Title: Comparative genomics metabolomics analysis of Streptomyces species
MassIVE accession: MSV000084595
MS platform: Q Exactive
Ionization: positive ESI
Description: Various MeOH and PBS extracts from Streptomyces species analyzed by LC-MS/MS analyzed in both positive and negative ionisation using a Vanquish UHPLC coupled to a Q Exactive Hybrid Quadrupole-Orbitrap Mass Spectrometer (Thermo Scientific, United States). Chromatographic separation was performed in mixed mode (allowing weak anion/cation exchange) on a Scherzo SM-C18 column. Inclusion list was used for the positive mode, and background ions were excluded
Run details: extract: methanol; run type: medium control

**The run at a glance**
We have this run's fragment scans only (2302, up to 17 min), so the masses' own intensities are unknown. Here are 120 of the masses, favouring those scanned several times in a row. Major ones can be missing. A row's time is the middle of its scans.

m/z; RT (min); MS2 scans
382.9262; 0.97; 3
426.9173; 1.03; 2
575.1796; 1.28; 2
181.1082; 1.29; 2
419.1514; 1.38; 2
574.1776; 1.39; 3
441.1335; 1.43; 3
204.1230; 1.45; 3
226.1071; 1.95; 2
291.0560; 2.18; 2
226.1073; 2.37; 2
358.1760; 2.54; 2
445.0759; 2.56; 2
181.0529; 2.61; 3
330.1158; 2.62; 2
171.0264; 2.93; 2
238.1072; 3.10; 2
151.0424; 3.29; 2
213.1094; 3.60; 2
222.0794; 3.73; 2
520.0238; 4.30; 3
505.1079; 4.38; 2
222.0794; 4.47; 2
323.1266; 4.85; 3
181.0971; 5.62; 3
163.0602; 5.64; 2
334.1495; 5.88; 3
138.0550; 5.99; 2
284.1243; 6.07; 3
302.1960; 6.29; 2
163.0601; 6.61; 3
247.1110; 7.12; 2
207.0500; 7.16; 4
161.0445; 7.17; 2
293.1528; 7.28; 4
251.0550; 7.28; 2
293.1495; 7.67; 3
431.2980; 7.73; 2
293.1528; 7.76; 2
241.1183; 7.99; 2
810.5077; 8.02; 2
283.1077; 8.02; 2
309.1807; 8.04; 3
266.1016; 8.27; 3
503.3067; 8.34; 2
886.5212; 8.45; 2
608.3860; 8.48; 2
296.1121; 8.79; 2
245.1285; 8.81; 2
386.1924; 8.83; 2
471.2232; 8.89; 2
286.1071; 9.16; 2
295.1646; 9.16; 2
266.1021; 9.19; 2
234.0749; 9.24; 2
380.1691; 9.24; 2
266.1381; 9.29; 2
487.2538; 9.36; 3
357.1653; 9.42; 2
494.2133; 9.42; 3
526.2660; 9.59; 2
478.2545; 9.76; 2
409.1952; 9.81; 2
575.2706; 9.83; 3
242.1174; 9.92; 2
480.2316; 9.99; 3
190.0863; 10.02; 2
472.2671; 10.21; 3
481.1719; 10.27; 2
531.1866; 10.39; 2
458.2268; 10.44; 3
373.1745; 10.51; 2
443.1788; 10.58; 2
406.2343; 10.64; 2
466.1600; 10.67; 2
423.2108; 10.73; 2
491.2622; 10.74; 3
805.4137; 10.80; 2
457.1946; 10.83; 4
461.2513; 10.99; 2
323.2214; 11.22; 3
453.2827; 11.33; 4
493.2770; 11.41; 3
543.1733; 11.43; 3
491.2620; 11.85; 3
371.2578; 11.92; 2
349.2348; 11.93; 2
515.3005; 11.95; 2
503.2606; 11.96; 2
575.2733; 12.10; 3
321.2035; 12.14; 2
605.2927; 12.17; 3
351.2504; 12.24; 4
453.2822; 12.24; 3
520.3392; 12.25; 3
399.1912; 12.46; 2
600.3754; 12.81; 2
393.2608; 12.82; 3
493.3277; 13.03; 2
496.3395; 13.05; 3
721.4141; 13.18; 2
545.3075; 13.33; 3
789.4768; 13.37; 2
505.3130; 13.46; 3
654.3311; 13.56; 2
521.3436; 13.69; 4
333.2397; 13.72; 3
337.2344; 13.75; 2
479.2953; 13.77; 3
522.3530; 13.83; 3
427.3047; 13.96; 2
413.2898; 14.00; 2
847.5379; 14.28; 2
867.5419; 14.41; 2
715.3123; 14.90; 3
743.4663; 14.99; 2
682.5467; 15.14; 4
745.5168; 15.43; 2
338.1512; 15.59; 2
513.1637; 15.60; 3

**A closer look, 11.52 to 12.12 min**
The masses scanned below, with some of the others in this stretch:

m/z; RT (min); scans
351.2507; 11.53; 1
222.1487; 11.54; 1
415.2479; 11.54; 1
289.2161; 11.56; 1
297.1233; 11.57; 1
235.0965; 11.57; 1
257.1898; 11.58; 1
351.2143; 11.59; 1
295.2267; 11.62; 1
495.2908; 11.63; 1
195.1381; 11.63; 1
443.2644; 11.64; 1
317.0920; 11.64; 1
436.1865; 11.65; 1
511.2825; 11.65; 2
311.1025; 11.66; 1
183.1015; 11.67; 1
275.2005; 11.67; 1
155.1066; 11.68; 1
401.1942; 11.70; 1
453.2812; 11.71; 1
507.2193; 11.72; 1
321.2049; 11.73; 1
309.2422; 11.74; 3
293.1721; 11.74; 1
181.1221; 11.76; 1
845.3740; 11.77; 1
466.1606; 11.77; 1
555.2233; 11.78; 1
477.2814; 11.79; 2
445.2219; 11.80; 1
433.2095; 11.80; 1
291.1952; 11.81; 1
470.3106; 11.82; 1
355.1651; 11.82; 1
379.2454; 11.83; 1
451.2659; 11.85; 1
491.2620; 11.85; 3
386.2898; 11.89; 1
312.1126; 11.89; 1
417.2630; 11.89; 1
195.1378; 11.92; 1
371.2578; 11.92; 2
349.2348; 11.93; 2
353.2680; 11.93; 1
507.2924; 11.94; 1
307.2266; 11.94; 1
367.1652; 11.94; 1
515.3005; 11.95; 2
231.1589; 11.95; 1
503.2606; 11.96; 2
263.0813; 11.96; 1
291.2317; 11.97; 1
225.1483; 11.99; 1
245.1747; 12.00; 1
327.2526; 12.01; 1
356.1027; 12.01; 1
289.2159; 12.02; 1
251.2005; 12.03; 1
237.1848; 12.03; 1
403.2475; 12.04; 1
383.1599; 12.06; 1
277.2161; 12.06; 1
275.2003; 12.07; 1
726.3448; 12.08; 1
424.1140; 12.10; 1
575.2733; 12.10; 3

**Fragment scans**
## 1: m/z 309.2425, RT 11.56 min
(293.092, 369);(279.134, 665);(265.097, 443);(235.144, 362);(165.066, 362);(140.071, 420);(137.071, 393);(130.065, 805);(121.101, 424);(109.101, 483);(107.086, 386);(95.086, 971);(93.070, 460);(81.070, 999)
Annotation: Low-mass fragments fit 121.101 C9H13+, 109.101 C8H13+, 107.086 C8H11+, 95.086 C7H11+, 93.070 C7H9+, 81.070 C6H9+. No formula scored well. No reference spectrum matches.

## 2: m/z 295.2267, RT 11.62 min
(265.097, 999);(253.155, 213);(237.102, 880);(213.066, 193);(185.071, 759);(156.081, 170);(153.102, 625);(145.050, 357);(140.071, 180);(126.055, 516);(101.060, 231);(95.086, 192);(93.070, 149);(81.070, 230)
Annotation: Ion formula probably C18H31O3+. Some main peaks are unassigned, so the spectrum may be mixed.

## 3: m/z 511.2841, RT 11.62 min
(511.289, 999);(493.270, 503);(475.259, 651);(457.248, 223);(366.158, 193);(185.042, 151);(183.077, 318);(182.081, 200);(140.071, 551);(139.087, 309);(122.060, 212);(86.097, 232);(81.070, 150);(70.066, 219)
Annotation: Low-mass fragments fit 140.071 C7H10NO2+, 139.087 C7H11N2O+, 122.060 C7H8NO+, 86.097 C5H12N+, 81.070 C6H9+. No formula scored well. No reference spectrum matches.

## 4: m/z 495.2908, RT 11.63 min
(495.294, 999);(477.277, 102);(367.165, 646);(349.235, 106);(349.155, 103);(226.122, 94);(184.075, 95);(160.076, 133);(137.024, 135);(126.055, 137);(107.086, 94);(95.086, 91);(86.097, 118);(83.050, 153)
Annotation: Low-mass fragments fit 126.055 C6H8NO2+, 107.086 C8H11+, 95.086 C7H11+, 86.097 C5H12N+, 83.050 C5H7O+. No formula scored well. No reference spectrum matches.

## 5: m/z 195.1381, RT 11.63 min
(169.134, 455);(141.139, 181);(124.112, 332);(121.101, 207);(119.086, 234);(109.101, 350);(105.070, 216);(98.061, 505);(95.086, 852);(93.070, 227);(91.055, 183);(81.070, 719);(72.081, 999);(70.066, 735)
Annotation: Low-mass fragments fit 141.139 C8H17N2+, 124.112 C8H14N+, 121.101 C9H13+, 119.086 C9H11+, 109.101 C8H13+, 105.070 C8H9+, 95.086 C7H11+, 93.070 C7H9+, 91.055 C7H7+, 81.070 C6H9+. No formula scored well. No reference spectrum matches.

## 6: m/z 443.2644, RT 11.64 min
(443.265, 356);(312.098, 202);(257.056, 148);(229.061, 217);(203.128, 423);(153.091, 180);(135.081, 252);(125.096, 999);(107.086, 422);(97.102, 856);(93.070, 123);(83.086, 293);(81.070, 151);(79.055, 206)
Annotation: Ion C23H39O8+, likely [M+H]+ of C23H38O8; structure open. Estimated probability 0.72.
Peaks: 443.265 precursor; 203.128 C10H19O4+; 153.091 C9H13O2+; 135.081 C9H11O+; 125.096 C8H13O+; 107.086 C8H11+; 97.102 C7H13+; 93.070 C7H9+; 83.086 C6H11+; 81.070 C6H9+; 79.055 C6H7+

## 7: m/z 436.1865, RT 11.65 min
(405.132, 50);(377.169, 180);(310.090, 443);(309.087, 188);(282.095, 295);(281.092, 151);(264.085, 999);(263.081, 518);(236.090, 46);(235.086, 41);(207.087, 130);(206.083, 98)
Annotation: Ion formula probably C24H26N3O5+. A better scan would help confirm this.

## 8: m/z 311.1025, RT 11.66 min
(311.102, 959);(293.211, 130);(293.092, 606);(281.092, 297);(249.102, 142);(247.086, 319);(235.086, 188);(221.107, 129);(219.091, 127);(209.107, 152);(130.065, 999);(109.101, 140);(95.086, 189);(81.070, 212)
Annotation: Ion C17H15N2O4+, likely [M+H]+ of C17H14N2O4; structure open. Estimated probability 0.71.
Peaks: 311.102 precursor; 293.092 C17H13N2O3+ (H2O lost); 281.092 C16H13N2O3+ (CH2O lost); 249.102 C16H13N2O+ (CH2O3 lost); 247.086 C16H11N2O+ (CH2O2 + H2O lost); 235.086 C15H11N2O+ (C2H4O3 lost); 221.107 C15H13N2+ (C2H2O4 lost); 219.091 C15H11N2+ (C2H4O4 lost); 209.107 C14H13N2+ (C3H2O4 lost); 130.065 C9H8N+ (C8H7NO4 lost); 81.070 C6H9+

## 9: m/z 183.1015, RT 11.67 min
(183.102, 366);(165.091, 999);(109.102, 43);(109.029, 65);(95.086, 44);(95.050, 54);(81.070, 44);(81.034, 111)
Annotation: Ion C10H15O3+, likely [M+H]+ of C10H14O3; structure open. Estimated probability 0.95.
Peaks: 183.102 precursor; 165.091 C10H13O2+ (H2O lost); 109.102 C8H13+ (C2H2O3 lost); 109.029 C6H5O2+ (C4H10O lost); 95.086 C7H11+ (C3H4O3 lost); 95.050 C6H7O+ (C4H8O2 lost); 81.070 C6H9+ (C4H6O3 lost); 81.034 C5H5O+ (C5H10O2 lost)

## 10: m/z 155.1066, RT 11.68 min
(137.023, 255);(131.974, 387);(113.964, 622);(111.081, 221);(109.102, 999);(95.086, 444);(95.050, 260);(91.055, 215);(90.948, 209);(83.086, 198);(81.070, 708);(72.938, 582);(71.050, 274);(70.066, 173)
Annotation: Neutral losses: CH2O2 to 109.102, C2H4O2 to 95.086. Low-mass fragments fit 111.081 C7H11O+, 109.102 C8H13+, 95.086 C7H11+, 95.050 C6H7O+, 83.086 C6H11+, 81.070 C6H9+. No formula scored well. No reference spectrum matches.

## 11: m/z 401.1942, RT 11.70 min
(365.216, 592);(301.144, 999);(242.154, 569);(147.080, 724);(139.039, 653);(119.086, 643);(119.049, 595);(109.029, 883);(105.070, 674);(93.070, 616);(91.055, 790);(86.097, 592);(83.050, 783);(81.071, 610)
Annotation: Low-mass fragments fit 139.039 C7H7O3+, 119.086 C9H11+, 109.029 C6H5O2+, 105.070 C8H9+, 93.070 C7H9+, 91.055 C7H7+, 86.097 C5H12N+, 83.050 C5H7O+, 81.071 C6H9+. No formula scored well. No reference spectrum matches.

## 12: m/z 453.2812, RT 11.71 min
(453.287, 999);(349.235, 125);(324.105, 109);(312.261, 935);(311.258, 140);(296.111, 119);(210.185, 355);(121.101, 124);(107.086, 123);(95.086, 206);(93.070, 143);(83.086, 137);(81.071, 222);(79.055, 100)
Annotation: Low-mass fragments fit 121.101 C9H13+, 107.086 C8H11+, 95.086 C7H11+, 93.070 C7H9+, 83.086 C6H11+, 81.071 C6H9+, 79.055 C6H7+. No formula scored well. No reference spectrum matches.

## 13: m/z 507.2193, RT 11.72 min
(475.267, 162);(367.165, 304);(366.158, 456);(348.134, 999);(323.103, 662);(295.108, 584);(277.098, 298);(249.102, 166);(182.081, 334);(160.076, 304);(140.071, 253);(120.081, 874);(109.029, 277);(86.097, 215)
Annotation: Low-mass fragments fit 160.076 C10H10NO+, 140.071 C7H10NO2+, 120.081 C8H10N+, 109.029 C6H5O2+, 86.097 C5H12N+. No formula scored well. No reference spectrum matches.

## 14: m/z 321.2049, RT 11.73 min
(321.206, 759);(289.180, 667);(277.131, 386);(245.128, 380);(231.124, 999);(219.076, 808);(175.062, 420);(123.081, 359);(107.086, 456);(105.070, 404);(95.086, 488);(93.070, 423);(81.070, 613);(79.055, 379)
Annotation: Ion formula probably C19H29O4+. A better scan would help confirm this. Estimated probability 0.83.
Peaks: 321.206 precursor; 289.180 C18H25O3+ (CH4O lost); 123.081 C8H11O+ (C11H18O3 lost); 107.086 C8H11+; 105.070 C8H9+; 95.086 C7H11+; 93.070 C7H9+; 81.070 C6H9+; 79.055 C6H7+

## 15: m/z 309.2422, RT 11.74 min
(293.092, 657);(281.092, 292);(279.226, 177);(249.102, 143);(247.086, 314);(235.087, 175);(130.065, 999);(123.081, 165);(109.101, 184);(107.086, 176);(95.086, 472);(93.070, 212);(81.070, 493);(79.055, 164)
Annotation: Composition C19H33O3+; not identified further. Some main peaks are unassigned, so the spectrum may be mixed.

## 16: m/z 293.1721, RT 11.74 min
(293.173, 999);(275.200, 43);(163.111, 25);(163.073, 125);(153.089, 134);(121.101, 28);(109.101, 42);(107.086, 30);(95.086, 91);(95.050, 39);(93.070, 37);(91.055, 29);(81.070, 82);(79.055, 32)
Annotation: Ion C15H26NaO4+, likely [M+Na]+ of C15H26O4; structure open. Estimated probability 0.95.
Peaks: 293.173 precursor; 163.111 C11H15O+; 163.073 C8H12NaO2+ (C7H14O2 lost); 153.089 C7H14NaO2+ (C8H12O2 lost); 121.101 C9H13+ (C6H13NaO4 lost); 109.101 C8H13+ (C7H13NaO4 lost); 107.086 C8H11+ (C7H15NaO4 lost); 95.086 C7H11+ (C8H15NaO4 lost); 95.050 C6H7O+ (C9H19NaO3 lost); 93.070 C7H9+; 91.055 C7H7+; 81.070 C6H9+; 79.055 C6H7+

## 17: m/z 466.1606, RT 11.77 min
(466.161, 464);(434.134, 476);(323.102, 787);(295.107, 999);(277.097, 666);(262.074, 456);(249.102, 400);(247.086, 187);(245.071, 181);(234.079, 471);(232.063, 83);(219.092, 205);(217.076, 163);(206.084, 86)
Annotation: Level 4: C24H23N3O7 | [M+H]+.
Peaks: 466.161 precursor; 434.134 C23H20N3O6+ (CH4O lost); 323.102 C18H15N2O4+ (C6H9NO3 lost); 295.107 C17H15N2O3+ (C7H9NO4 lost); 277.097 C17H13N2O2+ (C7H11NO5 lost); 262.074 C16H10N2O2+•; 249.102 C16H13N2O+; 247.086 C16H11N2O+; 245.071 C16H9N2O+; 234.079 C15H10N2O+•; 219.092 C15H11N2+; 217.076 C15H9N2+

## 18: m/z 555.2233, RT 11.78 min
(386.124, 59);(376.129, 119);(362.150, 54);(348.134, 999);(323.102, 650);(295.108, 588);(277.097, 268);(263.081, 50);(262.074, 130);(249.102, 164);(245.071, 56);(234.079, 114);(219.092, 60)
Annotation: No formula scored well. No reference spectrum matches.

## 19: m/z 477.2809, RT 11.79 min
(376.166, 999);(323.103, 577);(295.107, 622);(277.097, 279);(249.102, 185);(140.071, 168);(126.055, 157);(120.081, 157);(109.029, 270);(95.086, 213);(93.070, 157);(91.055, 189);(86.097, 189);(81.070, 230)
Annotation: Low-mass fragments fit 140.071 C7H10NO2+, 126.055 C6H8NO2+, 120.081 C8H10N+, 109.029 C6H5O2+, 95.086 C7H11+, 93.070 C7H9+, 91.055 C7H7+, 86.097 C5H12N+, 81.070 C6H9+. No formula scored well. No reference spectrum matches.

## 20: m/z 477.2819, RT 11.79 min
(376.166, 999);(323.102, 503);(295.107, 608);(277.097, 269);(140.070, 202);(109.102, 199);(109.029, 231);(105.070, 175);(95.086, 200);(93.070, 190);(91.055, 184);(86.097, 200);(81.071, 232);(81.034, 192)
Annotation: Low-mass fragments fit 140.070 C7H10NO2+, 109.102 C8H13+, 109.029 C6H5O2+, 105.070 C8H9+, 95.086 C7H11+, 93.070 C7H9+, 91.055 C7H7+, 86.097 C5H12N+, 81.034 C5H5O+. No formula scored well. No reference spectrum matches.

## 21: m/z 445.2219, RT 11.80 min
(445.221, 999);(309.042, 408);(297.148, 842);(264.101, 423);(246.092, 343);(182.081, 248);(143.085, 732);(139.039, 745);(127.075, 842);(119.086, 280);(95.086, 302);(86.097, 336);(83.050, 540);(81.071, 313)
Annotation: Low-mass fragments fit 143.085 C11H11+, 139.039 C7H7O3+, 127.075 C7H11O2+, 119.086 C9H11+, 95.086 C7H11+, 86.097 C5H12N+, 83.050 C5H7O+, 81.071 C6H9+. No formula scored well. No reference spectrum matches.

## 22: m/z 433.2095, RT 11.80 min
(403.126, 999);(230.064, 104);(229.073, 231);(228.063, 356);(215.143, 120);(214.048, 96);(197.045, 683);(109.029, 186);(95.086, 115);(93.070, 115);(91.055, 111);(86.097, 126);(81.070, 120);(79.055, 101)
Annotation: Ion C24H30N2NaO4+, likely [M+Na]+ of C24H30N2O4; structure open. Another ion of the same compound would help confirm this. Estimated probability 0.82.
Peaks: 228.063 C11H11NNaO3+; 215.143 C15H19O+; 214.048 C10H9NNaO3+; 197.045 C10H8NNaO2+•; 109.029 C6H5O2+; 95.086 C7H11+; 93.070 C7H9+; 91.055 C7H7+; 86.097 C5H12N+; 81.070 C6H9+; 79.055 C6H7+

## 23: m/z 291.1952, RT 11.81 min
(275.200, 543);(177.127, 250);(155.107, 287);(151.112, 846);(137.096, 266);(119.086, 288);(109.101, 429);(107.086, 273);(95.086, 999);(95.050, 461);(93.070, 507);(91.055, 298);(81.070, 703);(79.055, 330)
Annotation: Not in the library, but it fragments like FA 18:4 offset by +13.9793 = +O -H2. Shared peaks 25, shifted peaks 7. So [M+H]+ of C18H26O3. Treat the relationship as a lead only.
Peaks: 177.127 C12H17O+ (C6H10O2 lost); 151.112 C10H15O+ (C8H12O2 lost); 137.096 C9H13O+ (C9H14O2 lost); 119.086 C9H11+ (C9H16O3 lost); 109.101 C8H13+ (C10H14O3 lost); 107.086 C8H11+ (C10H16O3 lost); 95.086 C7H11+ (C11H16O3 lost); 95.050 C6H7O+ (C12H20O2 lost); 93.070 C7H9+ (C11H18O3 lost); 91.055 C7H7+; 81.070 C6H9+; 79.055 C6H7+

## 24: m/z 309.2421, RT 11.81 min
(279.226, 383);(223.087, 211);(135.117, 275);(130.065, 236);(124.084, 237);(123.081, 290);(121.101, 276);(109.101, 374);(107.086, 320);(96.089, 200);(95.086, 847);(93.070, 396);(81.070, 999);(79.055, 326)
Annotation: Composition C19H33O3+; not identified further. Estimated probability 1.00.
Peaks: 135.117 C10H15+ (C9H18O3 lost); 123.081 C8H11O+ (C11H22O2 lost); 121.101 C9H13+ (C10H20O3 lost); 109.101 C8H13+; 107.086 C8H11+; 95.086 C7H11+; 93.070 C7H9+; 81.070 C6H9+; 79.055 C6H7+

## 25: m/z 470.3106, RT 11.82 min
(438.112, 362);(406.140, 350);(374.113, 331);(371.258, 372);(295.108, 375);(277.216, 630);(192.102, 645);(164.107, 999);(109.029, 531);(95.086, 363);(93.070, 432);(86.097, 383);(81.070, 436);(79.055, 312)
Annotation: Ion formula probably C25H44NO7+. Estimated probability 0.59.
Peaks: 371.258 C24H35O3+; 277.216 C18H29O2+ (C7H15NO5 lost); 192.102 C11H14NO2+; 164.107 C10H14NO+; 109.029 C6H5O2+; 95.086 C7H11+; 93.070 C7H9+; 86.097 C5H12N+; 81.070 C6H9+; 79.055 C6H7+

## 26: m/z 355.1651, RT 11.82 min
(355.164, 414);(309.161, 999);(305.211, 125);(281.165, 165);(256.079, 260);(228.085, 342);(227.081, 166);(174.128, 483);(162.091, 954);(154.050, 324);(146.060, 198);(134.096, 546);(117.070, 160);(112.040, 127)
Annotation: Ion C20H23N2O4+, likely [M+H]+ of C20H22N2O4; structure open. Estimated probability 0.84.
Peaks: 355.164 precursor; 309.161 C19H21N2O2+ (CH2O2 lost); 281.165 C18H21N2O+ (C2H2O3 lost); 227.081 C13H11N2O2+ (C7H12O2 lost); 174.128 C12H16N+ (C8H7NO4 lost); 162.091 C10H12NO+ (C10H11NO3 lost); 154.050 C7H8NO3+; 146.060 C9H8NO+; 134.096 C9H12N+; 117.070 C9H9+; 112.040 C5H6NO2+

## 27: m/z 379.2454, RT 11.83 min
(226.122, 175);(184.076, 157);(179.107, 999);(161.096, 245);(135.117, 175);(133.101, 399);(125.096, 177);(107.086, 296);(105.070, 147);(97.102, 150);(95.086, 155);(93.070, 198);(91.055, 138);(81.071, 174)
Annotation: Low-mass fragments fit 161.096 C11H13O+, 135.117 C10H15+, 133.101 C10H13+, 125.096 C8H13O+, 107.086 C8H11+, 105.070 C8H9+, 97.102 C7H13+, 95.086 C7H11+, 93.070 C7H9+, 91.055 C7H7+, 81.071 C6H9+. No formula scored well. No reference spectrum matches.

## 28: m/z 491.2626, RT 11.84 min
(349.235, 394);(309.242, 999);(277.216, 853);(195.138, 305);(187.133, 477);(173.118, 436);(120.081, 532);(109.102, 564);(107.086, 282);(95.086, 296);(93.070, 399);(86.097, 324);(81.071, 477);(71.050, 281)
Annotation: Low-mass fragments fit 173.118 C9H17O3+, 120.081 C8H10N+, 109.102 C8H13+, 107.086 C8H11+, 95.086 C7H11+, 93.070 C7H9+, 86.097 C5H12N+, 81.071 C6H9+. No formula scored well. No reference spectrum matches.

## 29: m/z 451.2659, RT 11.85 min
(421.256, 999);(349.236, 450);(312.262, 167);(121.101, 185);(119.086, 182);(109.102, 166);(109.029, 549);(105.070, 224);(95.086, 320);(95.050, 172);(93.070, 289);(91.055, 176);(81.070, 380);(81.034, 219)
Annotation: Neutral losses: CH2O to 421.256. Low-mass fragments fit 121.101 C9H13+, 119.086 C9H11+, 109.102 C8H13+, 109.029 C6H5O2+, 105.070 C8H9+, 95.086 C7H11+, 95.050 C6H7O+, 93.070 C7H9+, 91.055 C7H7+, 81.070 C6H9+. No formula scored well. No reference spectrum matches.

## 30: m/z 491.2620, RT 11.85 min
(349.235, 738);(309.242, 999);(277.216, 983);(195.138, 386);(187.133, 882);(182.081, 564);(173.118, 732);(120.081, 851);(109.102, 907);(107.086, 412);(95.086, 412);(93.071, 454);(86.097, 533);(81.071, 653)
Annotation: Low-mass fragments fit 173.118 C9H17O3+, 120.081 C8H10N+, 109.102 C8H13+, 107.086 C8H11+, 95.086 C7H11+, 93.071 C7H9+, 86.097 C5H12N+. No formula scored well. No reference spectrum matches.

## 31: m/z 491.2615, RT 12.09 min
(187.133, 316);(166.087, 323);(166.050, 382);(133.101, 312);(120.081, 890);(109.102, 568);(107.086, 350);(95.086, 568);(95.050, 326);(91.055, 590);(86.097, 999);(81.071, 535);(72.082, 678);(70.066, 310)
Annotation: Low-mass fragments fit 166.087 C9H12NO2+, 133.101 C10H13+, 120.081 C8H10N+, 109.102 C8H13+, 107.086 C8H11+, 95.050 C6H7O+, 91.055 C7H7+, 86.097 C5H12N+. No formula scored well. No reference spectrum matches.

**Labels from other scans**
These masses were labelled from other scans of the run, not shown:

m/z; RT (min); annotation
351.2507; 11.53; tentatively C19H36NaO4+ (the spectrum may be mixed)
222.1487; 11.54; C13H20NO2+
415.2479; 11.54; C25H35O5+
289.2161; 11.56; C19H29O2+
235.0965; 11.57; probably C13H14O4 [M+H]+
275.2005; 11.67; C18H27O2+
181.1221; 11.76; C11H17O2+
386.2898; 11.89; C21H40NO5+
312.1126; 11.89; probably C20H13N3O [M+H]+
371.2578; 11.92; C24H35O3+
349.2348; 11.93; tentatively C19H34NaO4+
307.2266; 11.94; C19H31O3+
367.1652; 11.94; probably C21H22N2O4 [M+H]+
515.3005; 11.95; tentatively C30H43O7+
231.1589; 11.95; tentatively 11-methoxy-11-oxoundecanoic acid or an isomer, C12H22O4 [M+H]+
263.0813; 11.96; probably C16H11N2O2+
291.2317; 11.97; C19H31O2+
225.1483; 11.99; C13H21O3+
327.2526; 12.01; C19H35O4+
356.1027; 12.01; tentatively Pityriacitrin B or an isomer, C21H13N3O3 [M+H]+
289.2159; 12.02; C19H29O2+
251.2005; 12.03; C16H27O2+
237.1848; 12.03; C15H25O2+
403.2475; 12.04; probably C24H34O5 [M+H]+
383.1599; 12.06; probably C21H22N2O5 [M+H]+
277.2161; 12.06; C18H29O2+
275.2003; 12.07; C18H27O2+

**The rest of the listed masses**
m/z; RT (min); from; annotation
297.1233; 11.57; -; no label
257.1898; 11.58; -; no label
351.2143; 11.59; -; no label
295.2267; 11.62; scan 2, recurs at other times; tentatively C18H31O3+ (the spectrum may be mixed) (perhaps background, or a peak's tail)
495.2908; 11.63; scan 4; no label
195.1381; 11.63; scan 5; no label
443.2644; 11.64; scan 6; probably C23H38O8 [M+H]+
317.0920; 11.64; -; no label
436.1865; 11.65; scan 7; tentatively C24H26N3O5+
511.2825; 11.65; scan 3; no label
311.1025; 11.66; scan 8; probably C17H14N2O4 [M+H]+
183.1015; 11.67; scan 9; probably C10H14O3 [M+H]+
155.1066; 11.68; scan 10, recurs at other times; no label (perhaps background, or a peak's tail)
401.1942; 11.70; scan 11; no label
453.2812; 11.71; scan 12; no label
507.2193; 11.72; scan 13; no label
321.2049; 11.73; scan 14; tentatively C19H29O4+
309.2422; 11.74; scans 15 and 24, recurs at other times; probably C19H33O3+ (the spectrum may be mixed) (perhaps background, or a peak's tail)
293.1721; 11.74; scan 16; probably C15H26O4 [M+Na]+
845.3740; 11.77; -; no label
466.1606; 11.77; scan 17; probably C24H23N3O7 [M+H]+
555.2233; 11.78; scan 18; no label
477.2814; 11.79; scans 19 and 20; no label
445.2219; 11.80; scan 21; no label
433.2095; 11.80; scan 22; probably C24H30N2O4 [M+Na]+
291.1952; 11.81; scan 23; probably C18H26O3 [M+H]+
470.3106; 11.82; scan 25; tentatively C25H44NO7+
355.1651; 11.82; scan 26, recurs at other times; probably C20H22N2O4 [M+H]+ (perhaps background, or a peak's tail)
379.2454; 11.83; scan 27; no label
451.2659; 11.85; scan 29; no label
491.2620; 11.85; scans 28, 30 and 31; no label
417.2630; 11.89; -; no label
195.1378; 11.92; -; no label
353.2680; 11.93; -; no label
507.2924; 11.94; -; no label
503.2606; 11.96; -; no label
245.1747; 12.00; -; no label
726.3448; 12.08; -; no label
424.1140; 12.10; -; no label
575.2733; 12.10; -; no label